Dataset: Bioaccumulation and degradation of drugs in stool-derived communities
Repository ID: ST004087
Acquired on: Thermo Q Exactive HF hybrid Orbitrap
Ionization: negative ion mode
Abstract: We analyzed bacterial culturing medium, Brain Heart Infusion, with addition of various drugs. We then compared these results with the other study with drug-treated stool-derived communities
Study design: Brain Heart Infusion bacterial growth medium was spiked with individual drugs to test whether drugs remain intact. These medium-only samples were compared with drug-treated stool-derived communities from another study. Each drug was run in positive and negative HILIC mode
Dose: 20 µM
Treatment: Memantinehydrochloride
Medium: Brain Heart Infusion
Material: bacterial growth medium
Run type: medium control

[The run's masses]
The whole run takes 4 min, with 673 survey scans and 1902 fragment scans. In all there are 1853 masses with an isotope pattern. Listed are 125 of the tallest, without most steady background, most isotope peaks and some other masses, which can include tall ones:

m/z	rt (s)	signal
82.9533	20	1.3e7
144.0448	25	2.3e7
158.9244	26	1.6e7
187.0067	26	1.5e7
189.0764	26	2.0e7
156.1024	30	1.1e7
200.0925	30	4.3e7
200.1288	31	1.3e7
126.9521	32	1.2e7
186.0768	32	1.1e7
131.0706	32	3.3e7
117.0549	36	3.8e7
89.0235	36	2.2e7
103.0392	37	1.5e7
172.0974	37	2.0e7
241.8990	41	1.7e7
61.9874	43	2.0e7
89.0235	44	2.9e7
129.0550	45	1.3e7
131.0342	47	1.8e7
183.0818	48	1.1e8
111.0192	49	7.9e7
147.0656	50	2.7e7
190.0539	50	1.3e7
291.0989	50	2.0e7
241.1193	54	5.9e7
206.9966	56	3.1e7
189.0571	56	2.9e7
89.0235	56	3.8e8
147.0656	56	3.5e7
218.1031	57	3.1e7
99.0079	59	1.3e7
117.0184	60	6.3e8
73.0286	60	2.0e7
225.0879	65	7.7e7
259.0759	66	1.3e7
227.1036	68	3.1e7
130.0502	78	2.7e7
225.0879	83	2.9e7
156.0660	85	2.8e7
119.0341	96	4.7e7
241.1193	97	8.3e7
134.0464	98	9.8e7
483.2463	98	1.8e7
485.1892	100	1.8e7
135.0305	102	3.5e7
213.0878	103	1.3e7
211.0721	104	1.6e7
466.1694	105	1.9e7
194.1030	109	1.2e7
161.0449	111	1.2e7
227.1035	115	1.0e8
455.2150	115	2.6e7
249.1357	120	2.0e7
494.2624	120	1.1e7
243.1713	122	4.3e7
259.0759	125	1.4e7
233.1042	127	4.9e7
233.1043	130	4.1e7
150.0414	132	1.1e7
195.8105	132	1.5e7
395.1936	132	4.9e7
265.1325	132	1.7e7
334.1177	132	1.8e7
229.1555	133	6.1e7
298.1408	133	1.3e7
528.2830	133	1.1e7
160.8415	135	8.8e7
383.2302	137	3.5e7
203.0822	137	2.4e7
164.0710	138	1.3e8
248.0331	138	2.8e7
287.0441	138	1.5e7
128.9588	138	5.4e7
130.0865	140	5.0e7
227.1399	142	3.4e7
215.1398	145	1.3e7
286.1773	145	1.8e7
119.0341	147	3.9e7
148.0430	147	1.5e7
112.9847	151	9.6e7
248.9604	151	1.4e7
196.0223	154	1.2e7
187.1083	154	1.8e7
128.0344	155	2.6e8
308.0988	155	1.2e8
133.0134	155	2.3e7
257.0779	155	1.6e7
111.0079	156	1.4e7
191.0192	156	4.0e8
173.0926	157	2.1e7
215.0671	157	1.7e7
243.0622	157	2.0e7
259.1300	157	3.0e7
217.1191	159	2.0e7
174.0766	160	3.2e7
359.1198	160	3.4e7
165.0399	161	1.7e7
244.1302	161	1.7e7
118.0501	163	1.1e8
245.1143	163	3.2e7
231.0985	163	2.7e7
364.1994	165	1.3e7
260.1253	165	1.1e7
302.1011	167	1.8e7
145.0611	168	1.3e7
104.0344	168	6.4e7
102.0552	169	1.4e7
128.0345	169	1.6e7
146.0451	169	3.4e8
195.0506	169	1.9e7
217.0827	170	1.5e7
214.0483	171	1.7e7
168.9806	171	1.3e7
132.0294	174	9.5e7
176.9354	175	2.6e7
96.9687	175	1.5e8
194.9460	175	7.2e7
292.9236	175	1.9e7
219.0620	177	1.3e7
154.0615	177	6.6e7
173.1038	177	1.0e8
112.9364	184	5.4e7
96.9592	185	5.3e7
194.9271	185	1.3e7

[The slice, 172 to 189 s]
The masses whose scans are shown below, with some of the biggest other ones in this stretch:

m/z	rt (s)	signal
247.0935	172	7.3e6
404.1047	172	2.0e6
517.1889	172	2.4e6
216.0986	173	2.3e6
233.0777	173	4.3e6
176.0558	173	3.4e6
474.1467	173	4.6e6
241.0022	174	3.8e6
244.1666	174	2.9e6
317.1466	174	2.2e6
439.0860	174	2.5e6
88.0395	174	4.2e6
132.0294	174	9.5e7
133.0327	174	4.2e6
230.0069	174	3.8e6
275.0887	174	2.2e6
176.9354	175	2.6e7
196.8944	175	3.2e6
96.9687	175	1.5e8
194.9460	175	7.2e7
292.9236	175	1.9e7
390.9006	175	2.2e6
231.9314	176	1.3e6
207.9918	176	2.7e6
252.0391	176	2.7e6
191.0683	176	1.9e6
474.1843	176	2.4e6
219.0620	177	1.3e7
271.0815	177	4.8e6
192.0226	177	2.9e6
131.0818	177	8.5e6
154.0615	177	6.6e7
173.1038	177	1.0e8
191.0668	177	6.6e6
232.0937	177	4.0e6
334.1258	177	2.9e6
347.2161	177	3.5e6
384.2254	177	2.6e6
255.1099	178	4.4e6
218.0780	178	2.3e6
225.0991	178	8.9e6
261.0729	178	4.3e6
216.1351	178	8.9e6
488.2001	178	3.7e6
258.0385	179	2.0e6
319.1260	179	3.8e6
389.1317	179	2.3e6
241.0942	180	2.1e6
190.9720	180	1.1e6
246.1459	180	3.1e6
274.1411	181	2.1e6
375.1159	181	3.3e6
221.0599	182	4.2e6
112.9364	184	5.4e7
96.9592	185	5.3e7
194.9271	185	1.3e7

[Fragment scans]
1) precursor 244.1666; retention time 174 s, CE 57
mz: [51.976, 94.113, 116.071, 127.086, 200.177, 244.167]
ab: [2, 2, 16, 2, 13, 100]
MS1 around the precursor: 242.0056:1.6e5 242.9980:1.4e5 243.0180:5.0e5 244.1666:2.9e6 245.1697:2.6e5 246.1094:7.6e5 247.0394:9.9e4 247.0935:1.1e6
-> Tentatively Lysylvaline, CC(C)C(NC(=O)C(N)CCCCN)C(=O)O or a related isomer (C11H23N3O3, [M-H]-). Likely class: Carboxylic acids and derivatives.
Fragment ions:
- 244.167 C11H22N3O3- (precursor)
- 200.177 C10H22N3O- (CO2 lost)
- 127.086 C6H11N2O-
- 116.071 C5H10NO2-

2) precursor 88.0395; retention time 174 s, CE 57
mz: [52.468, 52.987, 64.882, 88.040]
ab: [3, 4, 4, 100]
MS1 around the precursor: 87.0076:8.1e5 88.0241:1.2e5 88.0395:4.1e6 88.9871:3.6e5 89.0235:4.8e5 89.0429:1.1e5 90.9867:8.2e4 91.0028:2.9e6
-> Ion formula C3H6NO2-; adduct and structure open. Possibly formed in the source.

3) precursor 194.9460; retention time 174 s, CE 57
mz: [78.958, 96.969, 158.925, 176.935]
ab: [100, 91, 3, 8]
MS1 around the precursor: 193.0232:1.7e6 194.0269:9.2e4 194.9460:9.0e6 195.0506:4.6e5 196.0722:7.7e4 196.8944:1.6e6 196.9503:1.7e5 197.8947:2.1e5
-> Reads as inorganic or metal-containing ion.

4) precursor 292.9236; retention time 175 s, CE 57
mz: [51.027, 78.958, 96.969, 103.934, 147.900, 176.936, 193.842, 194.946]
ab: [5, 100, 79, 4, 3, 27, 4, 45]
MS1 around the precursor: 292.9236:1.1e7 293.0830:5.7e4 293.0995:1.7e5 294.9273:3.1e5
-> Reads as inorganic or metal-containing ion.

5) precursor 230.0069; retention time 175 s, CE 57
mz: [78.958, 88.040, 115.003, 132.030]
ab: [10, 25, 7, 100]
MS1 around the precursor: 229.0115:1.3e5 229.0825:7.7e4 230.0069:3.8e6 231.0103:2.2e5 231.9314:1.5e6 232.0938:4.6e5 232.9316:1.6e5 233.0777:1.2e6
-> C4H9NO8P-; most likely C4H10NO8P as [M-H]-. No structure assigned. Likely class: Carboxylic acids and derivatives.
Structure candidates for C4H10NO8P [M-H]-, most likely first:
- 2-amino-3,4-dihydroxy-4-phosphonooxybutanoic acid, NC(C(=O)O)C(O)C(O)OP(=O)(O)O (0.28)
- NC(CC(O)(O)OP(=O)(O)O)C(=O)O (in silico) (0.08)
- something else (0.64)
Fragment ions:
- 132.030 C4H6NO4- (H3PO4 lost)
- 115.003 C4H3O4-
- 88.040 C3H6NO2-
- 78.958 O3P-

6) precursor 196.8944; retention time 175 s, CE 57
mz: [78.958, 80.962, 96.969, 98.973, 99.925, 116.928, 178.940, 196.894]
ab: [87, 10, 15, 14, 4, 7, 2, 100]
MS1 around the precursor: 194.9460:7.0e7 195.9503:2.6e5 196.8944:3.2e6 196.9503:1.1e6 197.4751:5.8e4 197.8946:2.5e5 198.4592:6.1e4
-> Reads as inorganic or metal-containing ion.

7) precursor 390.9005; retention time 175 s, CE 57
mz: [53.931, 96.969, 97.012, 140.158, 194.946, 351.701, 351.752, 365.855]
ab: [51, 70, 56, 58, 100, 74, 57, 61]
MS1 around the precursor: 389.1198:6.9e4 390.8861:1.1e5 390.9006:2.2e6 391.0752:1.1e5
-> Reads as inorganic or metal-containing ion.

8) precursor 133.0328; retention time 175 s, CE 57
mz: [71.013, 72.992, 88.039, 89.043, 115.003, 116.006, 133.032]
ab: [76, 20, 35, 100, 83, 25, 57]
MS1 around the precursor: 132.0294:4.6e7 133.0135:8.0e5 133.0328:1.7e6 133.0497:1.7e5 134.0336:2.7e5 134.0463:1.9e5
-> Ion formula C4H6NO4-; adduct and structure open. Likely class: Carboxylic acids and derivatives. What was isolated is the M+1 isotope of that ion.

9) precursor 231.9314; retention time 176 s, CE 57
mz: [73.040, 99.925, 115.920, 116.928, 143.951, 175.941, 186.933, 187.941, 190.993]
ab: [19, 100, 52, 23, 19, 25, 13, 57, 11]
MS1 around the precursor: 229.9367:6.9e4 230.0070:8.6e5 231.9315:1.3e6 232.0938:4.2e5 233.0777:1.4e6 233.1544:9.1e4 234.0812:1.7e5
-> Reads as inorganic or metal-containing ion.

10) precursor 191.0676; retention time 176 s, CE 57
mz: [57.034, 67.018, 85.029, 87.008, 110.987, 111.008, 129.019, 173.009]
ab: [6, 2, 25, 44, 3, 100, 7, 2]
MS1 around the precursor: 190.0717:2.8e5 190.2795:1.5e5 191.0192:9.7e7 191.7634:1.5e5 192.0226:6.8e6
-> Best ion formula, uncertain: C6H11N2O5-. The spectrum may be mixed.
Fragment ions:
- 129.019 C5H5O4- (CH6N2O lost)
- 111.008 C5H3O3-
- 87.008 C3H3O3-
- 85.029 C4H5O2-
- 57.034 C3H5O-

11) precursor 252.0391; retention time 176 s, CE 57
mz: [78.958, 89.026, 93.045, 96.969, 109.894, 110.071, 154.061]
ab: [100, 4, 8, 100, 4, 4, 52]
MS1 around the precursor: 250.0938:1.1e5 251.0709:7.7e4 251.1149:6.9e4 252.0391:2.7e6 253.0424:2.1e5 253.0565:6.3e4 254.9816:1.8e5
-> Best ion formula, uncertain: C6H11N3O6P-. Likely class: Carboxylic acids and derivatives.
Fragment ions:
- 154.061 C6H8N3O2- (H3PO4 lost)
- 110.071 C5H8N3-
- 96.969 H2O4P-
- 93.045 C5H5N2-
- 78.958 O3P-

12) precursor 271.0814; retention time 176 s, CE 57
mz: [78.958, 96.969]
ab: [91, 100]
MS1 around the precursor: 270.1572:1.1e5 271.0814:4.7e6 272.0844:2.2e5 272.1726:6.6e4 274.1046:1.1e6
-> Ranked ion formulas (unconfirmed): C6H16N4O6P-, score 0.28.

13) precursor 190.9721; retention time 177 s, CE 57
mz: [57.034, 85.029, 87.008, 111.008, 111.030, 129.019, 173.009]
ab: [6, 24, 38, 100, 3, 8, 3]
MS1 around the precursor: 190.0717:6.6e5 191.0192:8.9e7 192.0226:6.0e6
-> No annotation. The spectrum may be mixed.

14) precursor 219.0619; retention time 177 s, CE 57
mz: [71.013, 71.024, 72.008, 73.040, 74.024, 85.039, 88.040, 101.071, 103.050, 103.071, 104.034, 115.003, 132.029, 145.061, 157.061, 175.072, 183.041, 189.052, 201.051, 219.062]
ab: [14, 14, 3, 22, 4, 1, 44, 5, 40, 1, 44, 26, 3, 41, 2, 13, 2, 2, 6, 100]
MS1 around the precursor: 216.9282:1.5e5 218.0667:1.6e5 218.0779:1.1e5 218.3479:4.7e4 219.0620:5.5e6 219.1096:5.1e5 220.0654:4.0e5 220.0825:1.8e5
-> Tentatively H-ser-asp-oh, NC(CO)C(=O)NC(CC(=O)O)C(=O)O or a related isomer (C7H12N2O6, [M-H]-). Likely class: Carboxylic acids and derivatives.
Fragment ions:
- 219.062 C7H11N2O6- (precursor)
- 201.051 C7H9N2O5- (H2O lost)
- 189.052 C6H9N2O5- (CH2O lost)
- 183.041 C7H7N2O4- (2 H2O lost)
- 175.072 C6H11N2O4- (CO2 lost)
- 145.061 C5H9N2O3- (C2H2O3 lost)
- 132.029 C4H6NO4- (C3H5NO2 lost)
- 115.003 C4H3O4-
- 104.034 C3H6NO3-
- 103.050 C3H7N2O2-
- 101.071 C4H9N2O-
- 88.040 C3H6NO2-
- 74.024 C2H4NO2-
- 73.040 C2H5N2O-
- 72.008 C2H2NO2-
- 71.024 C2H3N2O-
- 71.013 C3H3O2-

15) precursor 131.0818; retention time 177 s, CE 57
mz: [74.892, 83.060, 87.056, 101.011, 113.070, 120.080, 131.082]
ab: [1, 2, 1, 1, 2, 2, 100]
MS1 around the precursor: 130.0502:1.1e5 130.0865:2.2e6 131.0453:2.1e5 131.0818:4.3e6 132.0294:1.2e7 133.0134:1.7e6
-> C5H11N2O2-; most likely C5H12N2O2 as [M-H]-. No structure assigned.
Structure candidates for C5H12N2O2 [M-H]-, most likely first:
- Ornithine, NCCCC(N)C(=O)O (0.18)
- something else (0.82)
Fragment ions:
- 131.082 C5H11N2O2- (precursor)
- 113.070 C5H9N2O- (H2O lost)
- 87.056 C3H7N2O- (C2H4O lost)
- 83.060 C4H7N2- (CH4O2 lost)

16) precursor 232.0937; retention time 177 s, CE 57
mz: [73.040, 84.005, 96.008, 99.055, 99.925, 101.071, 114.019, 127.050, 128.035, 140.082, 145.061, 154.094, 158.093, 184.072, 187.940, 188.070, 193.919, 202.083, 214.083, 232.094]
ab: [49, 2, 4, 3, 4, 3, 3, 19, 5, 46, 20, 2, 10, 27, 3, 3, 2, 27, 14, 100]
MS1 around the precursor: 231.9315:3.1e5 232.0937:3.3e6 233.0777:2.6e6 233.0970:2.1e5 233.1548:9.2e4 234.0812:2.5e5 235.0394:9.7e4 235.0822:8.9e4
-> Tentatively Ser-Gln, NC(=O)CCC(NC(=O)C(N)CO)C(=O)O or a related isomer (C8H15N3O5, [M-H]-).
Fragment ions:
- 232.094 C8H14N3O5- (precursor)
- 214.083 C8H12N3O4- (H2O lost)
- 202.083 C7H12N3O4- (CH2O lost)
- 184.072 C7H10N3O3- (CH4O2 lost)
- 158.093 C6H12N3O2- (C2H2O3 lost)
- 145.061 C5H9N2O3- (C3H5NO2 lost)
- 140.082 C6H10N3O- (C2H4O4 lost)
- 128.035 C5H6NO3-
- 127.050 C5H7N2O2-
- 114.019 C4H4NO3-
- 101.071 C4H9N2O-
- 99.055 C4H7N2O-
- 96.008 C4H2NO2-
- 73.040 C2H5N2O-

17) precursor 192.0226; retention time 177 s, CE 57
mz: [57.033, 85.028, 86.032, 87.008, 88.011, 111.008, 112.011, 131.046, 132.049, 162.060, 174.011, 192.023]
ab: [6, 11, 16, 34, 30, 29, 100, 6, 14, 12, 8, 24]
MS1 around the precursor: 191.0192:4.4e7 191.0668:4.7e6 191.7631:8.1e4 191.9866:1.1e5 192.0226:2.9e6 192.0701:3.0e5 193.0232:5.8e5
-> Ion formula C6H7O7-; adduct and structure open. What was isolated is the M+1 isotope of that ion.

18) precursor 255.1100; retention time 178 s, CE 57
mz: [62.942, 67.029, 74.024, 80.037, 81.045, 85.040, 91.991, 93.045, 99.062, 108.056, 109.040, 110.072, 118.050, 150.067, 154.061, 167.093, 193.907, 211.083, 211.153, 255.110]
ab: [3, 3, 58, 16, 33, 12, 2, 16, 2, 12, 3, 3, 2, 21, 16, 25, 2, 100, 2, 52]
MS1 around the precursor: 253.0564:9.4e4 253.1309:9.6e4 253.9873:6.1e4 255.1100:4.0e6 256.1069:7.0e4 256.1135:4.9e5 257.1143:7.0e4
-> Ion formula C10H15N4O4-; adduct and structure open. Likely class: Carboxylic acids and derivatives.
Fragment ions:
- 255.110 C10H15N4O4- (precursor)
- 167.093 C7H11N4O- (C3H4O3 lost)
- 154.061 C6H8N3O2-
- 150.067 C7H8N3O-
- 108.056 C5H6N3-
- 93.045 C5H5N2-
- 85.040 C3H5N2O-
- 81.045 C4H5N2-
- 74.024 C2H4NO2-

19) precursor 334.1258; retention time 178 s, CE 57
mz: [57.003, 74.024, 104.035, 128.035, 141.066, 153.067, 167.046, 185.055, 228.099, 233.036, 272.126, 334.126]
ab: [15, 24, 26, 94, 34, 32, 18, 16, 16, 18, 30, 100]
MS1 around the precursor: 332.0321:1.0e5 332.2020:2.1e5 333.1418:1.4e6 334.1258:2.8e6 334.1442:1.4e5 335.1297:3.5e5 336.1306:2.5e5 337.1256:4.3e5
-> Tentatively Thr-Glu-Ser, CC(O)C(N)C(=O)NC(CCC(=O)O)C(=O)NC(CO)C(=O)O or a related isomer (C12H21N3O8, [M-H]-).
Fragment ions:
- 334.126 C12H20N3O8- (precursor)
- 272.126 C11H18N3O5- (CH2O3 lost)
- 185.055 C7H9N2O4-
- 167.046 C7H7N2O3-
- 153.067 C7H9N2O2-
- 141.066 C6H9N2O2-
- 128.035 C5H6NO3-
- 104.035 C3H6NO3-
- 74.024 C2H4NO2-

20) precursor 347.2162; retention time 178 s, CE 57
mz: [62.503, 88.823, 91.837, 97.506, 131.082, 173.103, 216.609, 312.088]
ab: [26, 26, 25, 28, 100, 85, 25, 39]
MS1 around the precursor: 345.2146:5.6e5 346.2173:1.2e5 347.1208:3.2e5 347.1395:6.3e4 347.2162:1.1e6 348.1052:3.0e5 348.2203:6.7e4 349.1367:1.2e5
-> Ion formula C12H27N8O4-; adduct and structure open. Another ion of the same compound would help confirm this.
Fragment ions:
- 173.103 C6H13N4O2-
- 131.082 C5H11N2O2-

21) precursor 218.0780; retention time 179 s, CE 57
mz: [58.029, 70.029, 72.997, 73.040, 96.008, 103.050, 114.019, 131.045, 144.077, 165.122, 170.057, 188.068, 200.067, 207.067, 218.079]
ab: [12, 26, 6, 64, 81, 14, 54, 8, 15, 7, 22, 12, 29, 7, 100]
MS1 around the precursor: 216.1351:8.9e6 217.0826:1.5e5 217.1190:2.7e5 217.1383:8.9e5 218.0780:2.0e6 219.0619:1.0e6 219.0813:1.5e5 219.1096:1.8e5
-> Tentatively Ser-Asn, NC(=O)CC(NC(=O)C(N)CO)C(=O)O or a related isomer (C7H13N3O5, [M-H]-). Likely class: Carboxylic acids and derivatives.
Fragment ions:
- 218.079 C7H12N3O5- (precursor)
- 200.067 C7H10N3O4- (H2O lost)
- 188.068 C6H10N3O4- (CH2O lost)
- 170.057 C6H8N3O3- (CH4O2 lost)
- 144.077 C5H10N3O2- (C2H2O3 lost)
- 131.045 C4H7N2O3- (C3H5NO2 lost)
- 114.019 C4H4NO3-
- 103.050 C3H7N2O2-
- 96.008 C4H2NO2-
- 73.040 C2H5N2O-
- 70.029 C3H4NO-
- 58.029 C2H4NO-

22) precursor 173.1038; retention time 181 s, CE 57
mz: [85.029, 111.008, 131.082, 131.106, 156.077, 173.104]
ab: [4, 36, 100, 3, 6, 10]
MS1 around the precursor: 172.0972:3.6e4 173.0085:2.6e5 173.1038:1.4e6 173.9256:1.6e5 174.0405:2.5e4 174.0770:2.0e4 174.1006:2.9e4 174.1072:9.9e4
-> Tentatively Arginine, NC(N)=NCCCC(N)C(=O)O (C6H14N4O2, [M-H]-). Likely class: Carboxylic acids and derivatives.
Structure candidates for C6H14N4O2 [M-H]-, most likely first:
- Arginine, NC(N)=NCCCC(N)C(=O)O (0.66)
- something else (0.34)
Fragment ions:
- 173.104 C6H13N4O2- (precursor)
- 156.077 C6H10N3O2- (NH3 lost)
- 131.082 C5H11N2O2- (CH2N2 lost)
- 85.029 C4H5O2- (C2H8N4 lost)

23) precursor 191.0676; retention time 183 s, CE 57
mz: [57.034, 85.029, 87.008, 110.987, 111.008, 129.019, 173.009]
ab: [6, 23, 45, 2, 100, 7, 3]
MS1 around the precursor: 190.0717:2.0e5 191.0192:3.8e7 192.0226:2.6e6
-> Best ion formula, uncertain: C6H11N2O5-. The spectrum may be mixed.
Fragment ions:
- 129.019 C5H5O4- (CH6N2O lost)
- 111.008 C5H3O3-
- 87.008 C3H3O3-
- 85.029 C4H5O2-
- 57.034 C3H5O-

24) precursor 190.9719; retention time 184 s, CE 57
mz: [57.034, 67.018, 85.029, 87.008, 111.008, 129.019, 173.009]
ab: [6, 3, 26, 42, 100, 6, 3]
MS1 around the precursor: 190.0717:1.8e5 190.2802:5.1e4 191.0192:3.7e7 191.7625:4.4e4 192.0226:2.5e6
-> No annotation. The spectrum may be mixed.

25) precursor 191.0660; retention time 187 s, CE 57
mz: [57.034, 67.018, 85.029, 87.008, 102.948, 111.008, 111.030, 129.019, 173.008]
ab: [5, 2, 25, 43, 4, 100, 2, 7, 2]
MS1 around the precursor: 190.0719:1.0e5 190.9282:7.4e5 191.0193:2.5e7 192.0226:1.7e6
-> Best ion formula, uncertain: C6H11N2O5-. The spectrum may be mixed.
Fragment ions:
- 129.019 C5H5O4- (CH6N2O lost)
- 111.008 C5H3O3-
- 87.008 C3H3O3-
- 85.029 C4H5O2-
- 57.034 C3H5O-

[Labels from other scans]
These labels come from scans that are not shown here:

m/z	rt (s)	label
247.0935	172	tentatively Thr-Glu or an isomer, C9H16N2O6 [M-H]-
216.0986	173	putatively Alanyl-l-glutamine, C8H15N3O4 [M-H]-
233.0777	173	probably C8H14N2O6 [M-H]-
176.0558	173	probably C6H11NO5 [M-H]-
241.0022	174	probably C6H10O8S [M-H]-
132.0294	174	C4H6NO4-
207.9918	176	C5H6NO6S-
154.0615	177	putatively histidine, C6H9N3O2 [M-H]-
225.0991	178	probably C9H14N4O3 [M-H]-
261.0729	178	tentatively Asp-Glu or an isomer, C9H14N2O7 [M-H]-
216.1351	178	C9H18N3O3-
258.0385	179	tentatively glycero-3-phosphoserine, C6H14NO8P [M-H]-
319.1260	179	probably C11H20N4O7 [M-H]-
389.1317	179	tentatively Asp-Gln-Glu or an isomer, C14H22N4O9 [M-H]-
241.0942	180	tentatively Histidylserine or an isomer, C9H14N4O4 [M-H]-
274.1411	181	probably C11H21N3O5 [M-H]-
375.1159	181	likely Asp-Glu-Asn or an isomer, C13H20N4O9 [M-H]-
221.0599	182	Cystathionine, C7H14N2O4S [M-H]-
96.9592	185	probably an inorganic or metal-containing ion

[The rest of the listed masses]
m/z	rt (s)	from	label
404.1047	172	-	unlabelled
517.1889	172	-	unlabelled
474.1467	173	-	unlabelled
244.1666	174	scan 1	tentatively Lysylvaline or an isomer, C11H23N3O3 [M-H]-
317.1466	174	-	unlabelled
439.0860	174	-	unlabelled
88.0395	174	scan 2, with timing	C3H6NO2-, probably an in-source fragment of the molecule that gives 230.0069 (C4H10NO8P)
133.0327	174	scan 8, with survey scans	probably an isotope peak of 132.0294
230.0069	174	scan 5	probably C4H10NO8P [M-H]-
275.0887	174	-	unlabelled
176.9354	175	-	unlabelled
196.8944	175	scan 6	probably an inorganic or metal-containing ion
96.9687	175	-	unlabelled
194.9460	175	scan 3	probably an inorganic or metal-containing ion
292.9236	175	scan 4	probably an inorganic or metal-containing ion
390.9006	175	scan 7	probably an inorganic or metal-containing ion
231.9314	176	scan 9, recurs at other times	probably an inorganic or metal-containing ion (perhaps background, or a peak's tail)
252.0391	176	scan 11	tentatively C6H11N3O6P-
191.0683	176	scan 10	tentatively C6H11N2O5- (the spectrum may be mixed)
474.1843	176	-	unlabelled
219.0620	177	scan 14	tentatively H-ser-asp-oh or an isomer, C7H12N2O6 [M-H]-
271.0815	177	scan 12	unlabelled
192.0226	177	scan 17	perhaps an isotope peak of C6H7O7-
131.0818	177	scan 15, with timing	C5H11N2O2-, probably an in-source fragment of the molecule that gives 173.1038 (tentatively Arginine)
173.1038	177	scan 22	tentatively Arginine, C6H14N4O2 [M-H]-
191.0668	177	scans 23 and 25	tentatively C6H11N2O5- (the spectrum may be mixed)
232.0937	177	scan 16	tentatively Ser-Gln or an isomer, C8H15N3O5 [M-H]-
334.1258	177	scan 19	tentatively Thr-Glu-Ser or an isomer, C12H21N3O8 [M-H]-
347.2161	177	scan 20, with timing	probably [2M-H]- of the molecule that gives 173.1038 (tentatively Arginine)
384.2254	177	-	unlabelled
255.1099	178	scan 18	C10H15N4O4-
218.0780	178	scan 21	tentatively Ser-Asn or an isomer, C7H13N3O5 [M-H]-
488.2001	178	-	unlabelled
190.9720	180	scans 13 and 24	unlabelled
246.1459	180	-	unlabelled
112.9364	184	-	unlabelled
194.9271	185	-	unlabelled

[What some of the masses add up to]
- At 174 s, 2 masses probably come from one molecule, C4H10NO8P: 230.0069 [M-H]- and 88.0395 fragment.
- At 177 s, 3 masses probably come from one molecule, tentatively Arginine (C6H14N4O2): 173.1038 [M-H]-, 347.2161 [2M-H]- and 131.0818 fragment.